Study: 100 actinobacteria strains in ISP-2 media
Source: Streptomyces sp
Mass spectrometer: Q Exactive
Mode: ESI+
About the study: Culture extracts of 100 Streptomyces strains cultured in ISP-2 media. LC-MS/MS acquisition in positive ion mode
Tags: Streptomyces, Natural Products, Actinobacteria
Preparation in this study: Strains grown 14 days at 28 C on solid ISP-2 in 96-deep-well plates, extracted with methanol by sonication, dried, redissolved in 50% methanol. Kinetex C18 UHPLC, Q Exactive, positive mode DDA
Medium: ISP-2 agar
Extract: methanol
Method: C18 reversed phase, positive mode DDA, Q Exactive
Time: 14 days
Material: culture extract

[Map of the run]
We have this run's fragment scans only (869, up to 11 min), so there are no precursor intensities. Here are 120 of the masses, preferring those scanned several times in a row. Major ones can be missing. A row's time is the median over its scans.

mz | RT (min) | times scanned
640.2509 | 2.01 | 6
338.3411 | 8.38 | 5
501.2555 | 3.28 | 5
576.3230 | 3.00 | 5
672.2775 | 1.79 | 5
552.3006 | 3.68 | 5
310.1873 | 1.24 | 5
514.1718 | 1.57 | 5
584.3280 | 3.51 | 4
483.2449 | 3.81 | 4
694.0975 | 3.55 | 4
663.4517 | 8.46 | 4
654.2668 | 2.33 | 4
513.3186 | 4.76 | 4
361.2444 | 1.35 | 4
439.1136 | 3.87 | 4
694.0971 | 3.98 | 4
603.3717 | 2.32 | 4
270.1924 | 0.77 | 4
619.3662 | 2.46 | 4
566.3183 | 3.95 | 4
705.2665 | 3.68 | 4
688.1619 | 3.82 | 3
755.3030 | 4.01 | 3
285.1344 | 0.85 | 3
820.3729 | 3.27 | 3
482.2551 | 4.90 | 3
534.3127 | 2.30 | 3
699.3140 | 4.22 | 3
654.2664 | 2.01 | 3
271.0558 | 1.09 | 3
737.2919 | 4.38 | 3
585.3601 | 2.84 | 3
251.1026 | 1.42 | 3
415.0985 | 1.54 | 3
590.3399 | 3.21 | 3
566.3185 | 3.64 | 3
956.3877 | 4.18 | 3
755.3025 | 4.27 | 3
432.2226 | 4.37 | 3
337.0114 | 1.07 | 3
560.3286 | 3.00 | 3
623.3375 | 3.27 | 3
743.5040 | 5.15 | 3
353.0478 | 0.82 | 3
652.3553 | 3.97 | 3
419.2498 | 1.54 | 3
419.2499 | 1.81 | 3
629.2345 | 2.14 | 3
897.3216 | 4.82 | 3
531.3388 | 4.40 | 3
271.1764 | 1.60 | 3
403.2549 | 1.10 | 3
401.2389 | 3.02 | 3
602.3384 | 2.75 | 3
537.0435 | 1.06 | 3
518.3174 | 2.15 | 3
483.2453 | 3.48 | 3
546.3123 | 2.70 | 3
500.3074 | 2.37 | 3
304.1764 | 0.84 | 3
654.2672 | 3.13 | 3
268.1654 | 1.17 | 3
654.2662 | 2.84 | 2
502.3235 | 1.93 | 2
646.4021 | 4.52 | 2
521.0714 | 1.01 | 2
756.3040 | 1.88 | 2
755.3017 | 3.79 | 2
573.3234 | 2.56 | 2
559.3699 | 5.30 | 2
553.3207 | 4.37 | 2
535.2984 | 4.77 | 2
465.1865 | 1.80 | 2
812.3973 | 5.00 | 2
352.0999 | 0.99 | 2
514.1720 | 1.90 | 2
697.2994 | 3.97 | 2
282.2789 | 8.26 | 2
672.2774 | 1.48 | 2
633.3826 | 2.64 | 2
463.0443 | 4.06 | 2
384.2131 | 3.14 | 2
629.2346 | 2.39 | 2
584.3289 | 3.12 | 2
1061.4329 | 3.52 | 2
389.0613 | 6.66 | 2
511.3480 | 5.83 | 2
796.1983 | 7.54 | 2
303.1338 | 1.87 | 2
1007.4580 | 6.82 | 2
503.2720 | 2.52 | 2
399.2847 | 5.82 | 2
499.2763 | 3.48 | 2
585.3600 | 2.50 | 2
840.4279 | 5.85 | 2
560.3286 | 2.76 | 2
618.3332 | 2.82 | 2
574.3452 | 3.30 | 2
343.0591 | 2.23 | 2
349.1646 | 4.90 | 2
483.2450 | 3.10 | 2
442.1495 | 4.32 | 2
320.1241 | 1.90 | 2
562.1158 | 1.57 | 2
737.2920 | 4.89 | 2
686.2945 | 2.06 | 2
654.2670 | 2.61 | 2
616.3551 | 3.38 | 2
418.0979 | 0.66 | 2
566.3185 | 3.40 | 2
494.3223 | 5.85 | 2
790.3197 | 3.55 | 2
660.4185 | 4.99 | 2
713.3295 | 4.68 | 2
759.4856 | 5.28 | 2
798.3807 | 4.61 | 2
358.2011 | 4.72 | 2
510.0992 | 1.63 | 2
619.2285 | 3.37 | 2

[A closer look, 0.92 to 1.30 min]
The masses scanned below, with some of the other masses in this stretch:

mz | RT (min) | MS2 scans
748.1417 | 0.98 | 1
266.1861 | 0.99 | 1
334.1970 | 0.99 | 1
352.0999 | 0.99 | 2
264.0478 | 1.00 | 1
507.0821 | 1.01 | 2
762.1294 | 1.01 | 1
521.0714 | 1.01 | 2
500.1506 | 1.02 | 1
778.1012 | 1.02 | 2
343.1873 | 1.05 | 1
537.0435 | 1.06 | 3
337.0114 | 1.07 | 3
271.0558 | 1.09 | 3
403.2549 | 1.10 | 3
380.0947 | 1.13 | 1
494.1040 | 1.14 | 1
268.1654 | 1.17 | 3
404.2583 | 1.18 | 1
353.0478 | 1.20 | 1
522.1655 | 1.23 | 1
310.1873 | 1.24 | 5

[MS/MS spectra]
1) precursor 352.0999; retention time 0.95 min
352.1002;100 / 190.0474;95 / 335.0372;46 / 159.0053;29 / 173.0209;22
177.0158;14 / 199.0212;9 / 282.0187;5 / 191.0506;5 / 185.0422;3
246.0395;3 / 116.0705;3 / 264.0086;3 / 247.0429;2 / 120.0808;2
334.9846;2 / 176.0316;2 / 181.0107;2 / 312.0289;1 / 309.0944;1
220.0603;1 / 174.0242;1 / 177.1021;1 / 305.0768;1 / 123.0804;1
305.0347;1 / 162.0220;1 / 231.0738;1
Fragments: 190.0474 C8H9NNaO3+, 173.0209 C8H6NaO3+, 159.0053 C7H4NaO3+. C14H19NNaO8+; most likely C14H19NO8 as [M+Na]+. No structure assigned. Confidence 0.99.

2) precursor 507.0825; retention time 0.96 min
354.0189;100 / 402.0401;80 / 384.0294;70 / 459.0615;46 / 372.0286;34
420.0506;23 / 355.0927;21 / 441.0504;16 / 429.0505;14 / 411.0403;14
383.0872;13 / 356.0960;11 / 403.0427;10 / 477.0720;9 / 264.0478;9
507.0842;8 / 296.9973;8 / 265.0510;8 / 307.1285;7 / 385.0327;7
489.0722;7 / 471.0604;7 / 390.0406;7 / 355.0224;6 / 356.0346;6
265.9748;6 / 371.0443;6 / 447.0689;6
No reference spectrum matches. Tentative formulas, best first: C20H19N4O10S+ 0.13.

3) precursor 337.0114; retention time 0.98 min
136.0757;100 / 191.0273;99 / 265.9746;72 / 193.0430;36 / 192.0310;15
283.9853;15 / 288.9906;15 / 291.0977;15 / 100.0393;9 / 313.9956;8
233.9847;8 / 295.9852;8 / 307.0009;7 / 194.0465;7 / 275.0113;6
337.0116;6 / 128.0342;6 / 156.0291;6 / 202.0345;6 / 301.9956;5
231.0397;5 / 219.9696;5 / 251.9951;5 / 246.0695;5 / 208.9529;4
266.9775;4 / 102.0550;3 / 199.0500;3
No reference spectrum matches. Formula: undetermined. By mass alone: 136.0757 C8H10NO+, 128.0342 C5H6NO3+, 100.0393 C4H6NO2+. Often a marker: 136.0757 (tyrosine immonium); isomers are possible.

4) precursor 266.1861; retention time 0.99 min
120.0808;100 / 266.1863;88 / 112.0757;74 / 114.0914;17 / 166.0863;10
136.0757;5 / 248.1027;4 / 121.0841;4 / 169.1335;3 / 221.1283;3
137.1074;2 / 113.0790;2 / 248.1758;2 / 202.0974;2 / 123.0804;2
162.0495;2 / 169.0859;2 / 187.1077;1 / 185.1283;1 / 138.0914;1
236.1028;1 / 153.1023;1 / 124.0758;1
Assigned ions: 120.0808 C8H10N+, 114.0914 C6H12NO+, 112.0757 C6H10NO+. Best ion formula, uncertain: C14H24N3O2+. Confidence 0.75.

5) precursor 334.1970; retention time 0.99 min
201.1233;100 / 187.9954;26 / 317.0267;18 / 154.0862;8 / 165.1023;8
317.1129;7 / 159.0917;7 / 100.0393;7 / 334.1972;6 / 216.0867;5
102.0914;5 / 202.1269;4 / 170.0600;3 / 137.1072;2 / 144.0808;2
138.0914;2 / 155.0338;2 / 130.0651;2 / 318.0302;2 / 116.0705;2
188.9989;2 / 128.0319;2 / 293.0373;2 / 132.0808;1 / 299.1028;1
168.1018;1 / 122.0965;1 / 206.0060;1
Best ion formula, uncertain: C14H28N3O6+. The call may need more than this one scan. Confidence 0.57.

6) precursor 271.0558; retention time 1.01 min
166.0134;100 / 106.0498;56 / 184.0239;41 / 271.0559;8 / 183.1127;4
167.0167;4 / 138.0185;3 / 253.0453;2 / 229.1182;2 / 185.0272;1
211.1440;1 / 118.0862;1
C10H11N2O7+; most likely C10H10N2O7 as [M+H]+. No structure assigned. Confidence 0.95. Class: Carboxylic acids and derivatives.

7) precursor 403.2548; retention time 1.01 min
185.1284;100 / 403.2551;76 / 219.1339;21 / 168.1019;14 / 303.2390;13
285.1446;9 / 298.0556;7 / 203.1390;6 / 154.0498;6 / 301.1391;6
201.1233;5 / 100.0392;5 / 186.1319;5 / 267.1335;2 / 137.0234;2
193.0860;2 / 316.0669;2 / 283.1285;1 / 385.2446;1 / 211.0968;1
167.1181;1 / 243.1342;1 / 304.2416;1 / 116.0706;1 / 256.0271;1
Assigned product ions: 303.2390 C14H31N4O3+, 219.1339 C9H19N2O4+, 185.1284 C9H17N2O2+, 168.1019 C9H14NO2+. C18H35N4O6+; most likely C18H34N4O6 as [M+H]+. No structure assigned. Confidence 0.90. Class: Fatty Acyls.
Chance of each structure for C18H34N4O6 [M+H]+:
- NCCCCCNC(=O)CCC(=O)N(O)CCCCCNC(=O)CCC(=O)O (in silico), p=0.13
- NCCCCCN(O)C(=O)CCC(=O)NCCCCCN(O)C(=O)CCC=O, p=0.06
- none of these, p=0.81

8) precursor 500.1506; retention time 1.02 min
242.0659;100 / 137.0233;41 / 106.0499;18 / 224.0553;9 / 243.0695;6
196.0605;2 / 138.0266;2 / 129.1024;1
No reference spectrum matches. Tentative formulas, best first: C20H26N3O12+ 0.14. By mass alone: 106.0499 C3H8NO3+.

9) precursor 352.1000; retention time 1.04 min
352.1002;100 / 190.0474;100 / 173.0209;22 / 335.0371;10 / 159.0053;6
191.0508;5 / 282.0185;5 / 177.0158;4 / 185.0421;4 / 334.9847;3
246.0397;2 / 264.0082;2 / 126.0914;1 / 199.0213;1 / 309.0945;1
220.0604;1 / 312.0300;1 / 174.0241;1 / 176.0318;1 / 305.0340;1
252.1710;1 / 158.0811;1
Fragment formulas: 190.0474 C8H9NNaO3+, 177.0158 C7H6NaO4+, 173.0209 C8H6NaO3+, 159.0053 C7H4NaO3+. C14H19NNaO8+; most likely C14H19NO8 as [M+Na]+. No structure assigned. Confidence 0.99.

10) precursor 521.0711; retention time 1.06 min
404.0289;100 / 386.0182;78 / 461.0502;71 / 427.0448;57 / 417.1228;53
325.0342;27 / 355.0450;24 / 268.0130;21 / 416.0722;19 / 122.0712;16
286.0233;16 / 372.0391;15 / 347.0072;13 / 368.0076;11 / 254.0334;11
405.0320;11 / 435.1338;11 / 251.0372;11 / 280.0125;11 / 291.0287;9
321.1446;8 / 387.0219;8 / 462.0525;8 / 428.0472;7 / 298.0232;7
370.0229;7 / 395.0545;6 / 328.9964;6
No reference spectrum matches. Formula: undetermined. Mass differences fit C2H4O2 to 461.0502. By mass alone: 122.0712 C6H8N3+.

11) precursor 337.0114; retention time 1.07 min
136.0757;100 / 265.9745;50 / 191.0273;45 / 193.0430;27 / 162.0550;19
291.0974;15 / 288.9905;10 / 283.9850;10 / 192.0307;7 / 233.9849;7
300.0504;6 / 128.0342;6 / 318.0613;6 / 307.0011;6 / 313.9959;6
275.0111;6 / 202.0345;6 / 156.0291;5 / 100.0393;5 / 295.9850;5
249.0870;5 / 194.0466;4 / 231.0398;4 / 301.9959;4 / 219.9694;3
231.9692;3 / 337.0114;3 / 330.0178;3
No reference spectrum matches. Formula: undetermined. By mass alone: 128.0342 C5H6NO3+, 100.0393 C4H6NO2+.

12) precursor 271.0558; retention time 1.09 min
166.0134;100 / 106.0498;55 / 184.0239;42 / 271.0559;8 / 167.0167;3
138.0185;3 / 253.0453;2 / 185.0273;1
Fragments: 184.0239 C7H6NO5+, 166.0134 C7H4NO4+. C10H11N2O7+; most likely C10H10N2O7 as [M+H]+. No structure assigned. Confidence 0.95. Class: Carboxylic acids and derivatives.

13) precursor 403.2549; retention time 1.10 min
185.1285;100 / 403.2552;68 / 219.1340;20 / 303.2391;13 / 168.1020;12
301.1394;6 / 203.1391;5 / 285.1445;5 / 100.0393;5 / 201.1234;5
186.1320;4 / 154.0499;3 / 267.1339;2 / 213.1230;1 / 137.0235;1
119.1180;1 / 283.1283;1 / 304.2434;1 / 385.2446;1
Fragments: 303.2391 C14H31N4O3+, 219.1340 C9H19N2O4+, 185.1285 C9H17N2O2+. C18H35N4O6+; most likely C18H34N4O6 as [M+H]+. No structure assigned. Confidence 0.90. Class: Fatty Acyls.
Chance of each structure for C18H34N4O6 [M+H]+:
- NCCCCCNC(=O)CCC(=O)N(O)CCCCCNC(=O)CCC(=O)O (in silico), p=0.13
- NCCCCCN(O)C(=O)CCC(=O)NCCCCCN(O)C(=O)CCC=O, p=0.06
- none of these, p=0.81

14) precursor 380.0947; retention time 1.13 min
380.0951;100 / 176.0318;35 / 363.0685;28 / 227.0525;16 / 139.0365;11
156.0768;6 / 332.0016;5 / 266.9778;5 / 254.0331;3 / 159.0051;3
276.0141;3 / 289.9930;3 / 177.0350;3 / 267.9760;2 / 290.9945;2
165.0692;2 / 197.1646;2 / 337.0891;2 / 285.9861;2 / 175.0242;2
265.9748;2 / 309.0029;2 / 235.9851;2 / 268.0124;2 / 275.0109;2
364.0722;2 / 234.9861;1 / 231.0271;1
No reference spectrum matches. Tentative formulas, best first: C13H22N3O6S2+ 0.50. Mass differences fit NH3 to 363.0685.

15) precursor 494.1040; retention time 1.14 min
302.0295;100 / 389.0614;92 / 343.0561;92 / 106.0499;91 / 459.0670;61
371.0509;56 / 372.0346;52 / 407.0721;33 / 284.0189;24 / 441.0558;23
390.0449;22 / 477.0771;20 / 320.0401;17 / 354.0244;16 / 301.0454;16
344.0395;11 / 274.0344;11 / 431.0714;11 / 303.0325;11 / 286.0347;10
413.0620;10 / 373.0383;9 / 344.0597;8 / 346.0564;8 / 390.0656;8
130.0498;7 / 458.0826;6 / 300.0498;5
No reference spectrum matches. Tentative formulas, best first: C20H20N3O12+ 0.71; C21H24N3O7S2+ 0.20. Top candidate: [M+H]+ of C20H19N3O12. Under C20H20N3O12+: fragment formulas: 389.0614 C17H13N2O9+, 302.0295 C14H8NO7+. Mass differences fit NH3 to 477.0771, H2O + NH3 to 459.0670.

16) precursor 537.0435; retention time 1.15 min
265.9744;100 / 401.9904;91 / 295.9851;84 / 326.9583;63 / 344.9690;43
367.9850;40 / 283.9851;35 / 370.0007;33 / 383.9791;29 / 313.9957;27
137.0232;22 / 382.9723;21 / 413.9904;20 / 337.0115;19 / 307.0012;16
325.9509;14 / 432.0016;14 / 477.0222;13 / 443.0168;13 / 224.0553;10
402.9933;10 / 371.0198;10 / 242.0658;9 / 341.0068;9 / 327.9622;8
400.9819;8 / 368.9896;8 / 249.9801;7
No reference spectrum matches. Formula: undetermined. Mass differences fit C2H4O2 to 477.0222.

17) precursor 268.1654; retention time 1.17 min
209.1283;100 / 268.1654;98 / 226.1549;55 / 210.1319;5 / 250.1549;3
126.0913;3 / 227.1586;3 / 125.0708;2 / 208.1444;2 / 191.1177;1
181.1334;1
Fragment formulas: 226.1549 C11H20N3O2+, 209.1283 C11H17N2O2+. C13H22N3O3+; most likely C13H21N3O3 as [M+H]+. No structure assigned. Confidence 0.95. Class: Carboxylic acids and derivatives.
Chance of each structure for C13H21N3O3 [M+H]+:
- CC(=O)NCCCCC1NC(=O)C2CCCN2C1=O (in silico), p=0.21
- none of these, p=0.79

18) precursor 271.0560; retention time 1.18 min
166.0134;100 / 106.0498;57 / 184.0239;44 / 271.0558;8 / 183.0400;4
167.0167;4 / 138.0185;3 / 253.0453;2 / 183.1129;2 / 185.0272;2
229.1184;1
Fragments: 184.0239 C7H6NO5+, 183.0400 C7H7N2O4+, 166.0134 C7H4NO4+. C10H11N2O7+; most likely C10H10N2O7 as [M+H]+. No structure assigned. Confidence 0.95. Class: Carboxylic acids and derivatives.

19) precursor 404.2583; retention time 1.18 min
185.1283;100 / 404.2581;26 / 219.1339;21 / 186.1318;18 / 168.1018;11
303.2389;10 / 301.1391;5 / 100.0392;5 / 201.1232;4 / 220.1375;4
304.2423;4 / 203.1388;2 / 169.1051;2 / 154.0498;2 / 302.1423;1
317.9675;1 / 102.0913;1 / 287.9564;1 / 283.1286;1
Best ion formula, uncertain: C18H35N4O6+. The selected precursor is its M+1 isotope peak. Confidence 0.61.

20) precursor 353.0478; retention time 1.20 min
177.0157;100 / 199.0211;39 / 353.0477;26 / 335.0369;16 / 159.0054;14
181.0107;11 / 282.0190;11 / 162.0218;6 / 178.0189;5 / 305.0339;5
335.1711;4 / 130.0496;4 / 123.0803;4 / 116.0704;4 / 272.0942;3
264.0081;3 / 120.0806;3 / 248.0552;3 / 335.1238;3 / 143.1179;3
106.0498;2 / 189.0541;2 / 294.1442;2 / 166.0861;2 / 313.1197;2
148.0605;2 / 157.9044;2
C13H14NaO10+; most likely C13H14O10 as [M+Na]+. No structure assigned. Confidence 0.86. Class: Organooxygen compounds.
Chance of each structure for C13H14O10 [M+Na]+:
- O=C(O)c1cccc(O)c1OC1OC(C(=O)O)C(O)C(O)C1O, p=0.14
- O=C(O)c1cc(OC2OC(C(=O)O)C(O)C(O)C2O)ccc1O, p=0.11
- O=C(O)c1ccc(O)c(OC2OC(C(=O)O)C(O)C(O)C2O)c1, p=0.08
- O=C(O)c1cccc(OC2OC(C(=O)O)C(O)C(O)C2O)c1O, p=0.05
- none of these, p=0.62

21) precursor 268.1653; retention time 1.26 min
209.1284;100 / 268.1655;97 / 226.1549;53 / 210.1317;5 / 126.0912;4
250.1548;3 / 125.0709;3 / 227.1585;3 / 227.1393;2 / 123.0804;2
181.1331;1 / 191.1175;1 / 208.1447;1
Fragment formulas: 226.1549 C11H20N3O2+, 209.1284 C11H17N2O2+. C13H22N3O3+; most likely C13H21N3O3 as [M+H]+. No structure assigned. Confidence 0.95. Class: Carboxylic acids and derivatives.
Chance of each structure for C13H21N3O3 [M+H]+:
- CC(=O)NCCCCC1NC(=O)C2CCCN2C1=O (in silico), p=0.21
- none of these, p=0.79

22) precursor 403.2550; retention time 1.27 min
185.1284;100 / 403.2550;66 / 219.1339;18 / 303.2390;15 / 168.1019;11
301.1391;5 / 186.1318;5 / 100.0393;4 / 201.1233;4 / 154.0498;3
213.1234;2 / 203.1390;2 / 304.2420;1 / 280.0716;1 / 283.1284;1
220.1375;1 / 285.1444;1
Fragment formulas: 303.2390 C14H31N4O3+, 301.1391 C13H21N2O6+, 219.1339 C9H19N2O4+, 185.1284 C9H17N2O2+, 168.1019 C9H14NO2+, 100.0393 C4H6NO2+. C18H35N4O6+; most likely C18H34N4O6 as [M+H]+. No structure assigned. Confidence 0.90. Class: Fatty Acyls.
Chance of each structure for C18H34N4O6 [M+H]+:
- NCCCCCNC(=O)CCC(=O)N(O)CCCCCNC(=O)CCC(=O)O (in silico), p=0.13
- NCCCCCN(O)C(=O)CCC(=O)NCCCCCN(O)C(=O)CCC=O, p=0.06
- none of these, p=0.81

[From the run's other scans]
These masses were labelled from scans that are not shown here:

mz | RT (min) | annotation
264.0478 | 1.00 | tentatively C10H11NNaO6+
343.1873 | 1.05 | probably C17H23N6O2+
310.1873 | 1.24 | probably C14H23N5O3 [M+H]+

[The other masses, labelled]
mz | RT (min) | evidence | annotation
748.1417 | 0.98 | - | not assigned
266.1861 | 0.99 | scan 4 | tentatively C14H24N3O2+
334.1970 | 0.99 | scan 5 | tentatively C14H28N3O6+
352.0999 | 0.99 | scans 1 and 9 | probably C14H19NO8 [M+Na]+
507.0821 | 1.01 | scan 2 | not assigned
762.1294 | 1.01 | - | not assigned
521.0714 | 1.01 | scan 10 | not assigned
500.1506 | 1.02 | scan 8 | not assigned
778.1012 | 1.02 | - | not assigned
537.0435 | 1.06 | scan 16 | not assigned
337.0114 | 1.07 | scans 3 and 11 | not assigned
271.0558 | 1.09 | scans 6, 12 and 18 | probably C10H10N2O7 [M+H]+
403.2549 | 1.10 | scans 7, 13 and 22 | probably C18H34N4O6 [M+H]+
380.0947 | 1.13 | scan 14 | not assigned
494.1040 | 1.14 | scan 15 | not assigned
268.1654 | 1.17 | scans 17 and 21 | probably C13H21N3O3 [M+H]+
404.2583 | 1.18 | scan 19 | perhaps an isotope peak of C18H35N4O6+
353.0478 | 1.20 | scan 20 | probably C13H14O10 [M+Na]+
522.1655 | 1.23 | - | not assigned